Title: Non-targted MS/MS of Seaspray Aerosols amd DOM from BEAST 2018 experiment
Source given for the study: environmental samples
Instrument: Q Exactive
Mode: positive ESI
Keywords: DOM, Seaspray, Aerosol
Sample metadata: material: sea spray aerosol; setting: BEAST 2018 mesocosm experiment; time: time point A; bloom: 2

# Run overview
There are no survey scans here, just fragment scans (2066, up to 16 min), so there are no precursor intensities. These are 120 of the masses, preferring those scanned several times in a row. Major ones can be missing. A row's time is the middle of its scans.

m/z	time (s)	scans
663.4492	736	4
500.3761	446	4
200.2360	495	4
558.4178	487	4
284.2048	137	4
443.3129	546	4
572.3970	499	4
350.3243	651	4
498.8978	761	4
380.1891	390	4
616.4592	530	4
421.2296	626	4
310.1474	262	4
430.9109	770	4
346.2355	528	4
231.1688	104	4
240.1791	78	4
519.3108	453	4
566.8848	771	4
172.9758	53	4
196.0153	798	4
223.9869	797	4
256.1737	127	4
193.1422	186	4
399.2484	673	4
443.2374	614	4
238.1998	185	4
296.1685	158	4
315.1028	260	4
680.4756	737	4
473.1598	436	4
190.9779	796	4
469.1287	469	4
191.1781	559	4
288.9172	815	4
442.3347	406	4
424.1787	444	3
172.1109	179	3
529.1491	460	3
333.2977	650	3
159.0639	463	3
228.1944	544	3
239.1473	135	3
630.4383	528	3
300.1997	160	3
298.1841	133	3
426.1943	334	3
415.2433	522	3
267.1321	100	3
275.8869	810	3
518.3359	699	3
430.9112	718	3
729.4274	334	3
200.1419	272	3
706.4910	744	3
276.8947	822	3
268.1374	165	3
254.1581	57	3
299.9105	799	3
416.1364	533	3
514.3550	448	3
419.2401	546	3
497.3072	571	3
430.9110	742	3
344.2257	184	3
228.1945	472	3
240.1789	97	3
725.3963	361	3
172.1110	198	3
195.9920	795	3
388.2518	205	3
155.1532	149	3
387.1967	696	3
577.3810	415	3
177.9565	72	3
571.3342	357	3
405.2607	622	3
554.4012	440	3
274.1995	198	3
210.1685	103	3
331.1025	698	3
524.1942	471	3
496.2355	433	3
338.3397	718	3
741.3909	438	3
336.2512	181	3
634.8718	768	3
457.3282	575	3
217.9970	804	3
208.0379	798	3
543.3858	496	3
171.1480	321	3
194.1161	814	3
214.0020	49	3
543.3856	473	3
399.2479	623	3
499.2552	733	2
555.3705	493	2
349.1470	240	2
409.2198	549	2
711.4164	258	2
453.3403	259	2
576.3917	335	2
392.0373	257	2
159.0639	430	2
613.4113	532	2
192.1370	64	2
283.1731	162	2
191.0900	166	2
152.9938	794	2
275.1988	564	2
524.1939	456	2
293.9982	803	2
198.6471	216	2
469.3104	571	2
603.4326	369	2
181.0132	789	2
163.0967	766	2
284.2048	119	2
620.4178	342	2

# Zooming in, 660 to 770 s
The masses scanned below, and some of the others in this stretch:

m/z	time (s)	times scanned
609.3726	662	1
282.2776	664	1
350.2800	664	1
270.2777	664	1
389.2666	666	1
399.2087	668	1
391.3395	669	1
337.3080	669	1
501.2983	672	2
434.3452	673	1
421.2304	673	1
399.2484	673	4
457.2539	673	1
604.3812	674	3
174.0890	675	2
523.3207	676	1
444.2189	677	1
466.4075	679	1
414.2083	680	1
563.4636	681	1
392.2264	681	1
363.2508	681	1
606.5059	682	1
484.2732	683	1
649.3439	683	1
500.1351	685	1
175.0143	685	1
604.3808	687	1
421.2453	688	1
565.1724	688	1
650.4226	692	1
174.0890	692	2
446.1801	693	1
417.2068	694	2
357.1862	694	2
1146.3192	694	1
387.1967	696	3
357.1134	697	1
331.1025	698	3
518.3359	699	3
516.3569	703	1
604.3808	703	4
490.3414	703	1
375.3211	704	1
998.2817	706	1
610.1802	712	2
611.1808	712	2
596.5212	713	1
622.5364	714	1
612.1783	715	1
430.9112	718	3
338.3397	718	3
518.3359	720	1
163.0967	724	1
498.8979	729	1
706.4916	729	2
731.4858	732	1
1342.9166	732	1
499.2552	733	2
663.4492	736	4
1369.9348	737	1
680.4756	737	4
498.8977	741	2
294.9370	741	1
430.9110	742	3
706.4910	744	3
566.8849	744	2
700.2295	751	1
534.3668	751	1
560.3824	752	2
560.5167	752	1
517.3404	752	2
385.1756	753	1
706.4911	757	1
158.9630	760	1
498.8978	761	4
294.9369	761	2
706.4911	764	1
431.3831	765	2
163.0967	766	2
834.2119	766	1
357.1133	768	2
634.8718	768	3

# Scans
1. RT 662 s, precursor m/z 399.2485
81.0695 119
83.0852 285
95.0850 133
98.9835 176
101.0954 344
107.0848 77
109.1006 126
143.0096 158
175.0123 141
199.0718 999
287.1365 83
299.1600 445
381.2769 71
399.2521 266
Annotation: Likely Tri(butoxyethyl)phosphate, CCCCOCCOP(=O)(OCCOCCCC)OCCOCCCC (C18H39O7P, [M+H]+). Confidence 0.89. Class: Organic phosphoric acids and derivatives.
Ranked candidates for C18H39O7P [M+H]+:
Tri(butoxyethyl)phosphate, CCCCOCCOP(=O)(OCCOCCCC)OCCOCCCC 0.89
other 0.11
Peak assignments:
81.0695 = C6H9+
83.0852 = C6H11+
95.0850 = C7H11+
98.9835 = H4O4P+
101.0954 = C6H13O+ (*CCOCCCC)
107.0848 = C8H11+
109.1006 = C8H13+
143.0096 = C2H8O5P+
199.0718 = C6H16O5P+
299.1600 = C12H28O6P+ (*OP(=O)(OCCOCCCC)OCCOCCCC)
399.2521 = precursor

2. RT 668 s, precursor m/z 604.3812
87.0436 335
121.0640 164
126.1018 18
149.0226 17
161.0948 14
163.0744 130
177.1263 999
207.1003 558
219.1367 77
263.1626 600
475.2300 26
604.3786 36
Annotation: Likely Cc1cc(CCC(=O)OCCOCCOCCOC(=O)CCc2cc(C)c(O)c(C(C)(C)C)c2)cc(C(C)(C)C)c1O (C34H50O8, [M+NH4]+). Confidence 0.85. Class: Benzene and substituted derivatives.
Ranked candidates for C34H50O8 [M+NH4]+:
Cc1cc(CCC(=O)OCCOCCOCCOC(=O)CCc2cc(C)c(O)c(C(C)(C)C)c2)cc(C(C)(C)C)c1O 0.85
other 0.15
Peak assignments:
87.0436 = C4H7O2+
121.0640 = C8H9O+
163.0744 = C10H11O2+
177.1263 = C12H17O+ (*Cc1cc(C)c(O)c(C(C)(C)C)c1)
207.1003 = C12H15O3+
219.1367 = C14H19O2+ (*C(=O)CCc1cc(C)c(O)c(C(C)(C)C)c1)
263.1626 = C16H23O3+ (*CCOC(=O)CCc1cc(C)c(O)c(C(C)(C)C)c1)
604.3786 = precursor

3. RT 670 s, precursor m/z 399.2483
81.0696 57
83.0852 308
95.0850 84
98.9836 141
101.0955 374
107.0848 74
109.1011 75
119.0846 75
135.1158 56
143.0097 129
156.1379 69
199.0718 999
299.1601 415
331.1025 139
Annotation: Likely Tri(butoxyethyl)phosphate, CCCCOCCOP(=O)(OCCOCCCC)OCCOCCCC (C18H39O7P, [M+H]+). Confidence 0.90.
Ranked candidates for C18H39O7P [M+H]+:
Tri(butoxyethyl)phosphate, CCCCOCCOP(=O)(OCCOCCCC)OCCOCCCC 0.90
other 0.10
Peak assignments:
81.0696 = C6H9+
83.0852 = C6H11+
95.0850 = C7H11+
98.9836 = H4O4P+
101.0955 = C6H13O+ (*CCOCCCC)
107.0848 = C8H11+
109.1011 = C8H13+
119.0846 = C9H11+
135.1158 = C10H15+
143.0097 = C2H8O5P+
199.0718 = C6H16O5P+
299.1601 = C12H28O6P+ (*OP(=O)(OCCOCCCC)OCCOCCCC)

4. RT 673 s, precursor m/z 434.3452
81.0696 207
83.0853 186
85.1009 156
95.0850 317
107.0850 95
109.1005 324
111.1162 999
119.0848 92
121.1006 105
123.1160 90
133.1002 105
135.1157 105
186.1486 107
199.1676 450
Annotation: Ranked ion formulas (unconfirmed): C23H48NO6+ 0.73. Assuming C23H48NO6+: assigned product ions: 199.1676 C12H23O2+, 186.1486 C10H20NO2+, 135.1157 C10H15+, 133.1002 C10H13+, 123.1160 C9H15+, 121.1006 C9H13+, 119.0848 C9H11+, 111.1162 C8H15+, 109.1005 C8H13+, 107.0850 C8H11+, 95.0850 C7H11+, 85.1009 C6H13+, 83.0853 C6H11+, 81.0696 C6H9+.

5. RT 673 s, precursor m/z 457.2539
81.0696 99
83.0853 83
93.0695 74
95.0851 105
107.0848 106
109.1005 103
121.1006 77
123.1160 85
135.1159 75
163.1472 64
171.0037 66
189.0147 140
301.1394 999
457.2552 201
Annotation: Likely formula C25H38O6 ([M+Na]+, ion C25H38NaO6+). This scan alone may not settle the call. Confidence 0.78.
Peak assignments:
81.0696 = C6H9+
83.0853 = C6H11+
93.0695 = C7H9+
95.0851 = C7H11+
107.0848 = C8H11+
109.1005 = C8H13+
121.1006 = C9H13+
123.1160 = C9H15+
135.1159 = C10H15+
163.1472 = C12H19+
189.0147 = C8H6NaO4+
301.1394 = C16H22NaO4+
457.2552 = precursor

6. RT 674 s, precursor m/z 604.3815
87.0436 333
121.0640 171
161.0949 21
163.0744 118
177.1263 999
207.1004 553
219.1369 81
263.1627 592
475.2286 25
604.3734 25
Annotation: Likely Cc1cc(CCC(=O)OCCOCCOCCOC(=O)CCc2cc(C)c(O)c(C(C)(C)C)c2)cc(C(C)(C)C)c1O (C34H50O8, [M+NH4]+). Confidence 0.85. Class: Benzene and substituted derivatives.
Ranked candidates for C34H50O8 [M+NH4]+:
Cc1cc(CCC(=O)OCCOCCOCCOC(=O)CCc2cc(C)c(O)c(C(C)(C)C)c2)cc(C(C)(C)C)c1O 0.85
other 0.15
Peak assignments:
87.0436 = C4H7O2+
121.0640 = C8H9O+
163.0744 = C10H11O2+
177.1263 = C12H17O+ (*Cc1cc(C)c(O)c(C(C)(C)C)c1)
207.1004 = C12H15O3+
219.1369 = C14H19O2+ (*C(=O)CCc1cc(C)c(O)c(C(C)(C)C)c1)
263.1627 = C16H23O3+ (*CCOC(=O)CCc1cc(C)c(O)c(C(C)(C)C)c1)
604.3734 = precursor

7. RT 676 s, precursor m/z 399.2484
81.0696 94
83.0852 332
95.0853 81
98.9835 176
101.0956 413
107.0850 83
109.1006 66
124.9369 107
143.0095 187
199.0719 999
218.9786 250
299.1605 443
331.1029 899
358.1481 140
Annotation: Likely Tri(butoxyethyl)phosphate, CCCCOCCOP(=O)(OCCOCCCC)OCCOCCCC (C18H39O7P, [M+H]+). Confidence 0.72. Class: Organic phosphoric acids and derivatives.
Ranked candidates for C18H39O7P [M+H]+:
Tri(butoxyethyl)phosphate, CCCCOCCOP(=O)(OCCOCCCC)OCCOCCCC 0.72
tris[2-(2-methylpropoxy)ethyl] phosphate, CC(C)COCCOP(=O)(OCCOCC(C)C)OCCOCC(C)C 0.05
tris(2-butan-2-yloxyethyl) phosphate, CCC(C)OCCOP(=O)(OCCOC(C)CC)OCCOC(C)CC 0.04
other 0.19
Peak assignments:
81.0696 = C6H9+
83.0852 = C6H11+
95.0853 = C7H11+
98.9835 = H4O4P+
101.0956 = C6H13O+ (*CCOCCCC)
107.0850 = C8H11+
109.1006 = C8H13+
143.0095 = C2H8O5P+
199.0719 = C6H16O5P+
299.1605 = C12H28O6P+ (*OP(=O)(OCCOCCCC)OCCOCCCC)

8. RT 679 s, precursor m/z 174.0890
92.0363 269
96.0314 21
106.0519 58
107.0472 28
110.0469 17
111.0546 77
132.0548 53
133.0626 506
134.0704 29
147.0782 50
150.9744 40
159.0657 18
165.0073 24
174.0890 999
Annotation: Low-mass fragments fit 134.0704 C7H8N3+, 132.0548 C7H6N3+.

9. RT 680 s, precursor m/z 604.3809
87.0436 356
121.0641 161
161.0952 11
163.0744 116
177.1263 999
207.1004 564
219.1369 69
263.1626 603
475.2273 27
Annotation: Likely Cc1cc(CCC(=O)OCCOCCOCCOC(=O)CCc2cc(C)c(O)c(C(C)(C)C)c2)cc(C(C)(C)C)c1O (C34H50O8, [M+NH4]+). Confidence 0.85.
Ranked candidates for C34H50O8 [M+NH4]+:
Cc1cc(CCC(=O)OCCOCCOCCOC(=O)CCc2cc(C)c(O)c(C(C)(C)C)c2)cc(C(C)(C)C)c1O 0.85
other 0.15
Peak assignments:
87.0436 = C4H7O2+
121.0641 = C8H9O+
163.0744 = C10H11O2+
177.1263 = C12H17O+ (*Cc1cc(C)c(O)c(C(C)(C)C)c1)
207.1004 = C12H15O3+
219.1369 = C14H19O2+ (*C(=O)CCc1cc(C)c(O)c(C(C)(C)C)c1)
263.1626 = C16H23O3+ (*CCOC(=O)CCc1cc(C)c(O)c(C(C)(C)C)c1)

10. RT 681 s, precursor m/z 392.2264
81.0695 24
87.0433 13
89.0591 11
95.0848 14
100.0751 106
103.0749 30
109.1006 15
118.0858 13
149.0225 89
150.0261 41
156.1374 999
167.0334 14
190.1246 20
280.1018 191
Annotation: Low-mass fragments fit 156.1374 C9H18NO+, 100.0751 C5H10NO+. Ranked ion formulas (unconfirmed): C18H34NO8+ 0.09.

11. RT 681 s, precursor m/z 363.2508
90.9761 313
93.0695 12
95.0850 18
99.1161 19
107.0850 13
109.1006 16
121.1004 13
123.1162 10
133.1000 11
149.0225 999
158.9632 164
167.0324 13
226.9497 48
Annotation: [M+H]+ of C22H34O4; a weak lead is Diheptyl phthalate, CCCCCCCOC(=O)c1ccccc1C(=O)OCCCCCCC or something close to it. Confidence 0.56. Class: Benzene and substituted derivatives.
Peak assignments:
149.0225 = C8H5O3+

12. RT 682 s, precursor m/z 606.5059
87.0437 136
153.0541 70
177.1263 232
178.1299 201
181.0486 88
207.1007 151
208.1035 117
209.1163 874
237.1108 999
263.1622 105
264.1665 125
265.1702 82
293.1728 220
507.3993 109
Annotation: Best ion formula, uncertain: C37H68NO5+. Confidence 0.75.
Peak assignments:
87.0437 = C4H7O2+
153.0541 = C8H9O3+
177.1263 = C12H17O+
181.0486 = C9H9O4+
207.1007 = C12H15O3+
209.1163 = C12H17O3+
237.1108 = C13H17O4+
263.1622 = C16H23O3+
293.1728 = C17H25O4+

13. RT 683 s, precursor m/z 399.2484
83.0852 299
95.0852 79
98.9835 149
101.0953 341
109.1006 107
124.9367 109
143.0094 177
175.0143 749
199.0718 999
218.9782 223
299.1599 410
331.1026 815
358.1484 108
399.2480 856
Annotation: Likely Tri(butoxyethyl)phosphate, CCCCOCCOP(=O)(OCCOCCCC)OCCOCCCC (C18H39O7P, [M+H]+). Confidence 0.72.
Ranked candidates for C18H39O7P [M+H]+:
Tri(butoxyethyl)phosphate, CCCCOCCOP(=O)(OCCOCCCC)OCCOCCCC 0.72
tris[2-(2-methylpropoxy)ethyl] phosphate, CC(C)COCCOP(=O)(OCCOCC(C)C)OCCOCC(C)C 0.05
tris(2-butan-2-yloxyethyl) phosphate, CCC(C)OCCOP(=O)(OCCOC(C)CC)OCCOC(C)CC 0.04
other 0.19
Peak assignments:
83.0852 = C6H11+
95.0852 = C7H11+
98.9835 = H4O4P+
101.0953 = C6H13O+ (*CCOCCCC)
109.1006 = C8H13+
143.0094 = C2H8O5P+
175.0143 = C6H8O4P+
199.0718 = C6H16O5P+
299.1599 = C12H28O6P+ (*OP(=O)(OCCOCCCC)OCCOCCCC)
399.2480 = precursor

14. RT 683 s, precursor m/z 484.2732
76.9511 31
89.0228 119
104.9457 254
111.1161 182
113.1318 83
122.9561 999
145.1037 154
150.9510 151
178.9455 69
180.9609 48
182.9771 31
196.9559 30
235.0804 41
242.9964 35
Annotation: Low-mass fragments fit 113.1318 C8H17+, 111.1161 C8H15+, 89.0228 C3H5O3+. Ranked ion formulas (unconfirmed): C22H46NO6S2+ 0.08.

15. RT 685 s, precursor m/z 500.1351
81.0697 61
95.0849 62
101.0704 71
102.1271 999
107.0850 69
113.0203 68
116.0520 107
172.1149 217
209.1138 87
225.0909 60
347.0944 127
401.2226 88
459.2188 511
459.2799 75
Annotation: Low-mass fragments fit 107.0850 C8H11+, 102.1271 C6H16N+, 101.0704 C4H9N2O+, 95.0849 C7H11+, 81.0697 C6H9+.

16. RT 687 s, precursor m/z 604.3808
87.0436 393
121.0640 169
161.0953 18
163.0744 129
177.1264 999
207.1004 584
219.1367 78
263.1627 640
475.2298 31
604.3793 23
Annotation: Likely Cc1cc(CCC(=O)OCCOCCOCCOC(=O)CCc2cc(C)c(O)c(C(C)(C)C)c2)cc(C(C)(C)C)c1O (C34H50O8, [M+NH4]+). Confidence 0.85.
Ranked candidates for C34H50O8 [M+NH4]+:
Cc1cc(CCC(=O)OCCOCCOCCOC(=O)CCc2cc(C)c(O)c(C(C)(C)C)c2)cc(C(C)(C)C)c1O 0.85
other 0.15
Peak assignments:
87.0436 = C4H7O2+
121.0640 = C8H9O+
163.0744 = C10H11O2+
177.1264 = C12H17O+ (*Cc1cc(C)c(O)c(C(C)(C)C)c1)
207.1004 = C12H15O3+
219.1367 = C14H19O2+ (*C(=O)CCc1cc(C)c(O)c(C(C)(C)C)c1)
263.1627 = C16H23O3+ (*CCOC(=O)CCc1cc(C)c(O)c(C(C)(C)C)c1)
604.3793 = precursor

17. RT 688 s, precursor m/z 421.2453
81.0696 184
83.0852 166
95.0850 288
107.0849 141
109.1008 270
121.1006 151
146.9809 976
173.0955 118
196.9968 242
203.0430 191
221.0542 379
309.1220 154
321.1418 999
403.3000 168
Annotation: Likely formula C22H39O4P ([M+Na]+, ion C22H39NaO4P+). Another ion of the same compound would help confirm this. Confidence 0.89.
Peak assignments:
81.0696 = C6H9+
83.0852 = C6H11+
95.0850 = C7H11+
107.0849 = C8H11+
109.1008 = C8H13+
121.1006 = C9H13+
146.9809 = C2H5NaO4P+
173.0955 = C12H13O+
196.9968 = C6H7NaO4P+
203.0430 = C6H13NaO4P+

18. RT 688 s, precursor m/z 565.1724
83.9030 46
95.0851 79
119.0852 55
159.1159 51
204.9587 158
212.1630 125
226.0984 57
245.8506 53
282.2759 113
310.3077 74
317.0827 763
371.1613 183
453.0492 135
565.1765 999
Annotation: Low-mass fragments fit 159.1159 C12H15+, 119.0852 C9H11+, 95.0851 C7H11+. Ranked ion formulas (unconfirmed): C23H34N4NaO7S2+ 0.09.

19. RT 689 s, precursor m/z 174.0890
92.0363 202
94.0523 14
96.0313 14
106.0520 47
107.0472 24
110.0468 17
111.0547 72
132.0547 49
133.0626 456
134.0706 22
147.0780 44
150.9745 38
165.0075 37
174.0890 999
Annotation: Low-mass fragments fit 132.0547 C7H6N3+.

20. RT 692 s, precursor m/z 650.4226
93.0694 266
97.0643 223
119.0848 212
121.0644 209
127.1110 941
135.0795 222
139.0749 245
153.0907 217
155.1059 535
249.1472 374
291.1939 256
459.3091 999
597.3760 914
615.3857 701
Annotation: Likely formula C36H56O9 ([M+NH4]+, ion C36H60NO9+). Confidence 0.98.
Peak assignments:
93.0694 = C7H9+
97.0643 = C6H9O+
119.0848 = C9H11+
121.0644 = C8H9O+
127.1110 = C8H15O+
135.0795 = C9H11O+
139.0749 = C8H11O2+
153.0907 = C9H13O2+
155.1059 = C9H15O2+
249.1472 = C15H21O3+
291.1939 = C18H27O3+
597.3760 = C36H53O7+ loss of 2 H2O + NH3
615.3857 = C36H55O8+ loss of H2O + NH3

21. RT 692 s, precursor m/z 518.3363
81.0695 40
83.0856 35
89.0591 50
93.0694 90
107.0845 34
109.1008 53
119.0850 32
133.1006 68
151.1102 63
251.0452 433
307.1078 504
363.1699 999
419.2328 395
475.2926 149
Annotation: Best ion formula, uncertain: C30H49NO4P+. Confidence 0.70.
Peak assignments:
93.0694 = C7H9+
109.1008 = C8H13+
133.1006 = C10H13+
151.1102 = C10H15O+
251.0452 = C12H12O4P+
307.1078 = C16H20O4P+
363.1699 = C20H28O4P+
419.2328 = C24H36O4P+ loss of C6H13N
475.2926 = C28H44O4P+ loss of C2H5N

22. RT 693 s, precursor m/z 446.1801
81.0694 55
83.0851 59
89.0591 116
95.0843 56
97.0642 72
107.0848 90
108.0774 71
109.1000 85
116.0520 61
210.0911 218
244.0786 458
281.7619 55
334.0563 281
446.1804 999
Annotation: Low-mass fragments fit 109.1000 C8H13+, 107.0848 C8H11+, 97.0642 C6H9O+, 89.0591 C4H9O2+, 83.0851 C6H11+, 81.0694 C6H9+.

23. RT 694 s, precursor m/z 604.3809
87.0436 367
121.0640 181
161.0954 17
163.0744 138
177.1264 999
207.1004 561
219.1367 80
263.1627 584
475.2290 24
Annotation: Likely Cc1cc(CCC(=O)OCCOCCOCCOC(=O)CCc2cc(C)c(O)c(C(C)(C)C)c2)cc(C(C)(C)C)c1O (C34H50O8, [M+NH4]+). Confidence 0.85.
Ranked candidates for C34H50O8 [M+NH4]+:
Cc1cc(CCC(=O)OCCOCCOCCOC(=O)CCc2cc(C)c(O)c(C(C)(C)C)c2)cc(C(C)(C)C)c1O 0.85
other 0.15
Peak assignments:
87.0436 = C4H7O2+
121.0640 = C8H9O+
163.0744 = C10H11O2+
177.1264 = C12H17O+ (*Cc1cc(C)c(O)c(C(C)(C)C)c1)
207.1004 = C12H15O3+
219.1367 = C14H19O2+ (*C(=O)CCc1cc(C)c(O)c(C(C)(C)C)c1)
263.1627 = C16H23O3+ (*CCOC(=O)CCc1cc(C)c(O)c(C(C)(C)C)c1)

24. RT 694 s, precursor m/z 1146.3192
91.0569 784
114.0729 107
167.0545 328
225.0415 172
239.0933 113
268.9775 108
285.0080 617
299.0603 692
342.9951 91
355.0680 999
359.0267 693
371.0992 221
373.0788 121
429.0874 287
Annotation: Likely siloxane background ion. Confidence 0.95.

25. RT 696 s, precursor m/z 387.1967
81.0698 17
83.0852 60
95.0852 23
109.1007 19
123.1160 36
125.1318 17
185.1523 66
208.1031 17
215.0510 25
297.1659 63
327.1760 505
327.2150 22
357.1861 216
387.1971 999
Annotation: Best ion formula, uncertain: C17H32NaO8+. Confidence 0.70.
Peak assignments:
83.0852 = C6H11+
95.0852 = C7H11+
123.1160 = C9H15+
185.1523 = C11H21O2+
215.0510 = C7H12NaO6+
297.1659 = C14H26NaO5+ loss of C3H6O3
327.1760 = C15H28NaO6+ loss of C2H4O2
357.1861 = C16H30NaO7+ loss of CH2O
387.1971 = precursor

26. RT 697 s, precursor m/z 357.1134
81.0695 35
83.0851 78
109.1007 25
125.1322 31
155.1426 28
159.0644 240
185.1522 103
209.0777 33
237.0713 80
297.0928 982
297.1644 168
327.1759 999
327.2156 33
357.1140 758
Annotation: Likely formula C14H22O9 ([M+Na]+, ion C14H22NaO9+). Confidence 0.98.
Ranked candidates for C14H22O9 [M+Na]+:
[2-acetyloxy-3-(2,3-diacetyloxypropoxy)propyl] acetate, CC(=O)OCC(COCC(COC(C)=O)OC(C)=O)OC(C)=O 0.37
CC(=O)OCC(COC(C)=O)OC(COC(C)=O)COC(C)=O 0.12
CC(=O)OCC(COC(C)=O)OCC(COC(C)=O)OC(C)=O 0.09
CC(=O)OC(OC(C)=O)C(C)OC(C)C(OC(C)=O)OC(C)=O 0.03
other 0.39
Peak assignments:
83.0851 = C6H11+
159.0644 = C7H11O4+
185.1522 = C11H21O2+
237.0713 = C10H14NaO5+
297.0928 = C12H18NaO7+ loss of C2H4O2
357.1140 = precursor

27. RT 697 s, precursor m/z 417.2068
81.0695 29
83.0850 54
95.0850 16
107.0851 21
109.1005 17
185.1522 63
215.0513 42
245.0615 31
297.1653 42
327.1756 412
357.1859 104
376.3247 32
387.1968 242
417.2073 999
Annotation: Neutral losses: CH2O to 387.1968, C2H4O2 to 357.1859. Low-mass fragments fit 107.0851 C8H11+, 83.0850 C6H11+, 81.0695 C6H9+. Ranked ion formulas (unconfirmed): C24H33O4S+ 0.40.

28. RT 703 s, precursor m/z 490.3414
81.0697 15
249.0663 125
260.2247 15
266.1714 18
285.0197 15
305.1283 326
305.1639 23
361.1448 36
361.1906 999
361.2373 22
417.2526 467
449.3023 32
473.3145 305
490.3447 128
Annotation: Best ion formula, uncertain: C29H49NO3P+. Confidence 0.78.
Peak assignments:
249.0663 = C13H14O3P+
305.1283 = C17H22O3P+
361.1906 = C21H30O3P+
417.2526 = C25H38O3P+ loss of C4H11N
473.3145 = C29H46O3P+ loss of NH3
490.3447 = precursor

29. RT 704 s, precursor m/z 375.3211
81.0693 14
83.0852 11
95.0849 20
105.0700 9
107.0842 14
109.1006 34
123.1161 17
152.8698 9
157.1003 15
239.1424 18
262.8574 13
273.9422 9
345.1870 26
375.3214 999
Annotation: Low-mass fragments fit 157.1003 C12H13+, 123.1161 C9H15+, 109.1006 C8H13+, 95.0849 C7H11+, 83.0852 C6H11+, 81.0693 C6H9+.

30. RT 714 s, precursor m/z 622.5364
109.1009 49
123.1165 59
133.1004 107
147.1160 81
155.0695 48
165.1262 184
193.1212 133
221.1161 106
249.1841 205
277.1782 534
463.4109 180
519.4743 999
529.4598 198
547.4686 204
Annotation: Best ion formula, uncertain: C38H72NO5+. Confidence 0.78.
Peak assignments:
109.1009 = C8H13+
123.1165 = C9H15+
133.1004 = C10H13+
147.1160 = C11H15+
155.0695 = C8H11O3+
165.1262 = C11H17O+
193.1212 = C12H17O2+
221.1161 = C13H17O3+
249.1841 = C16H25O2+
277.1782 = C17H25O3+
463.4109 = C30H55O3+
519.4743 = C34H63O3+
547.4686 = C35H63O4+ loss of C3H9NO

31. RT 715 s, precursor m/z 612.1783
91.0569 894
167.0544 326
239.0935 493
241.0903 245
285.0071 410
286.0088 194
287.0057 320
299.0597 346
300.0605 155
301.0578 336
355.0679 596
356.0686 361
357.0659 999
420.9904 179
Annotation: No annotation.

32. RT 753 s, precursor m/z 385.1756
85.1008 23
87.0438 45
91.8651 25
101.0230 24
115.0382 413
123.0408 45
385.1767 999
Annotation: Low-mass fragments fit 115.0382 C5H7O3+, 101.0230 C4H5O3+, 87.0438 C4H7O2+, 85.1008 C6H13+.

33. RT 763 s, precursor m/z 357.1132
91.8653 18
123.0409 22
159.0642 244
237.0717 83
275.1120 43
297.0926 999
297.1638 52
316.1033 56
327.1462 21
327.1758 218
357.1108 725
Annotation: Neutral losses: C2H4O2 to 297.0926. Ranked ion formulas (unconfirmed): C14H22NaO9+ 0.58; C20H21O4S+ 0.32. Top candidate: [M+Na]+ of C14H22O9. Assuming C14H22NaO9+: assigned ions: 297.0926 C12H18NaO7+, 237.0717 C10H14NaO5+, 159.0642 C7H11O4+.

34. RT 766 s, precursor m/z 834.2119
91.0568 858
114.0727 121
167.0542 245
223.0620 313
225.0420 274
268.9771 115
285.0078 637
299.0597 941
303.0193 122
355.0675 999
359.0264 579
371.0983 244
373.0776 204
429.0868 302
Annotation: Likely siloxane background ion. Confidence 0.95.

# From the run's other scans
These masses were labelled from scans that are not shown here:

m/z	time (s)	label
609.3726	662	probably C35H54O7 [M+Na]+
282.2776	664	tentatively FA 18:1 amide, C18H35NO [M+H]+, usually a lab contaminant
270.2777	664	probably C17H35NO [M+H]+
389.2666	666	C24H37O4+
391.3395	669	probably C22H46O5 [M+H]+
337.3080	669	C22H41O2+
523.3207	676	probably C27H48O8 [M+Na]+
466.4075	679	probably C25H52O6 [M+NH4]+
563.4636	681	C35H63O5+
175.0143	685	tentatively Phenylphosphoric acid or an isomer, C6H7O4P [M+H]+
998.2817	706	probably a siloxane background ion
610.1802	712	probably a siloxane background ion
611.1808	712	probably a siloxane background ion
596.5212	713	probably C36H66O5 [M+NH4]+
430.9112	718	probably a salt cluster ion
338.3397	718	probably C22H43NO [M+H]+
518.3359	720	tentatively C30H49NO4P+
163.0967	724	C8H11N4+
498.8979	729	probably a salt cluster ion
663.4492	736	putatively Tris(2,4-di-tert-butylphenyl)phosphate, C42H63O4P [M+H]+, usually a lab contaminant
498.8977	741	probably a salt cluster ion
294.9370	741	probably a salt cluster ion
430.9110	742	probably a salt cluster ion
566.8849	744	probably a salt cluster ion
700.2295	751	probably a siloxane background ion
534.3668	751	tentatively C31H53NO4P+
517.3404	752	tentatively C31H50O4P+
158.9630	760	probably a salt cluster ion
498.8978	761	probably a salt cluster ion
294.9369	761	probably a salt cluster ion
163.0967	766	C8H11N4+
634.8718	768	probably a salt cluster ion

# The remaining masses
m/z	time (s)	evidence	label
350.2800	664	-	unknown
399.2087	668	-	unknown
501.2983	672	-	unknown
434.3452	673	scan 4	unknown
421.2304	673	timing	probably [M+Na]+ of the molecule that gives 399.2484 (likely Tri(butoxyethyl)phosphate), usually a lab contaminant
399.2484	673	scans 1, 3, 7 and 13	likely Tri(butoxyethyl)phosphate, C18H39O7P [M+H]+, usually a lab contaminant
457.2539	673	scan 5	probably C25H38O6 [M+Na]+
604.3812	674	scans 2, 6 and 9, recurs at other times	likely Cc1cc(CCC(=O)OCCOCCOCCOC(=O)CCc2cc(C)c(O)c(C(C)(C)C)c2)cc(C(C)(C)C)c1O, C34H50O8 [M+NH4]+, usually a lab contaminant (perhaps background, or a peak's tail)
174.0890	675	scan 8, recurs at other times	unknown (perhaps background, or a peak's tail)
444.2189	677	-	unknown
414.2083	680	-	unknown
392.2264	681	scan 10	unknown
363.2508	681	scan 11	tentatively Diheptyl phthalate or an isomer, C22H34O4 [M+H]+, usually a lab contaminant
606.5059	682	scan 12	tentatively C37H68NO5+
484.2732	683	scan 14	unknown
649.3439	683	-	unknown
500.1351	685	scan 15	unknown
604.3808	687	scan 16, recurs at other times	likely Cc1cc(CCC(=O)OCCOCCOCCOC(=O)CCc2cc(C)c(O)c(C(C)(C)C)c2)cc(C(C)(C)C)c1O, C34H50O8 [M+NH4]+, usually a lab contaminant (perhaps background, or a peak's tail)
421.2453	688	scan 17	probably C22H39O4P [M+Na]+
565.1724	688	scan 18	unknown
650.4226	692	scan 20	probably C36H56O9 [M+NH4]+
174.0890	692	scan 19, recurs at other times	unknown (perhaps background, or a peak's tail)
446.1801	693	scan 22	unknown
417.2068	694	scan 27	unknown
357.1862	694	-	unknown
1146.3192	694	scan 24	probably a siloxane background ion
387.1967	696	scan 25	tentatively C17H32NaO8+
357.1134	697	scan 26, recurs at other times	probably C14H22O9 [M+Na]+ (perhaps background, or a peak's tail)
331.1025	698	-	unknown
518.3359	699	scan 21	tentatively C30H49NO4P+
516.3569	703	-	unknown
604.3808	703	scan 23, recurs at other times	likely Cc1cc(CCC(=O)OCCOCCOCCOC(=O)CCc2cc(C)c(O)c(C(C)(C)C)c2)cc(C(C)(C)C)c1O, C34H50O8 [M+NH4]+, usually a lab contaminant (perhaps background, or a peak's tail)
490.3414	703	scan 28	tentatively C29H49NO3P+
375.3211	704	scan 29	unknown
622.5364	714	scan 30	tentatively C38H72NO5+
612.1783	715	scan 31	unknown
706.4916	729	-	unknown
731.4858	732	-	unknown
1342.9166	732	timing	probably [2M+NH4]+ of the molecule that gives 663.4492 (putatively Tris(2,4-di-tert-butylphenyl)phosphate), usually a lab contaminant
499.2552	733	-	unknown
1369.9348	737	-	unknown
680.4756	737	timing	probably [M+NH4]+ of the molecule that gives 663.4492 (putatively Tris(2,4-di-tert-butylphenyl)phosphate), usually a lab contaminant
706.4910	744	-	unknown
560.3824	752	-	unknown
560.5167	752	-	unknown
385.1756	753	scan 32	unknown
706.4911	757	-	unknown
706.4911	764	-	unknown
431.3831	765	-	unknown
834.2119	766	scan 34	probably a siloxane background ion
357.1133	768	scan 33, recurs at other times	unknown (perhaps background, or a peak's tail)

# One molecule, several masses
- At 673 s, 2 masses probably come from one molecule, likely Tri(butoxyethyl)phosphate (C18H39O7P), usually a lab contaminant: 399.2484 [M+H]+ and 421.2304 [M+Na]+.
- At 736 s, 3 masses probably come from one molecule, putatively Tris(2,4-di-tert-butylphenyl)phosphate (C42H63O4P), usually a lab contaminant: 663.4492 [M+H]+, 680.4756 [M+NH4]+ and 1342.9166 [2M+NH4]+.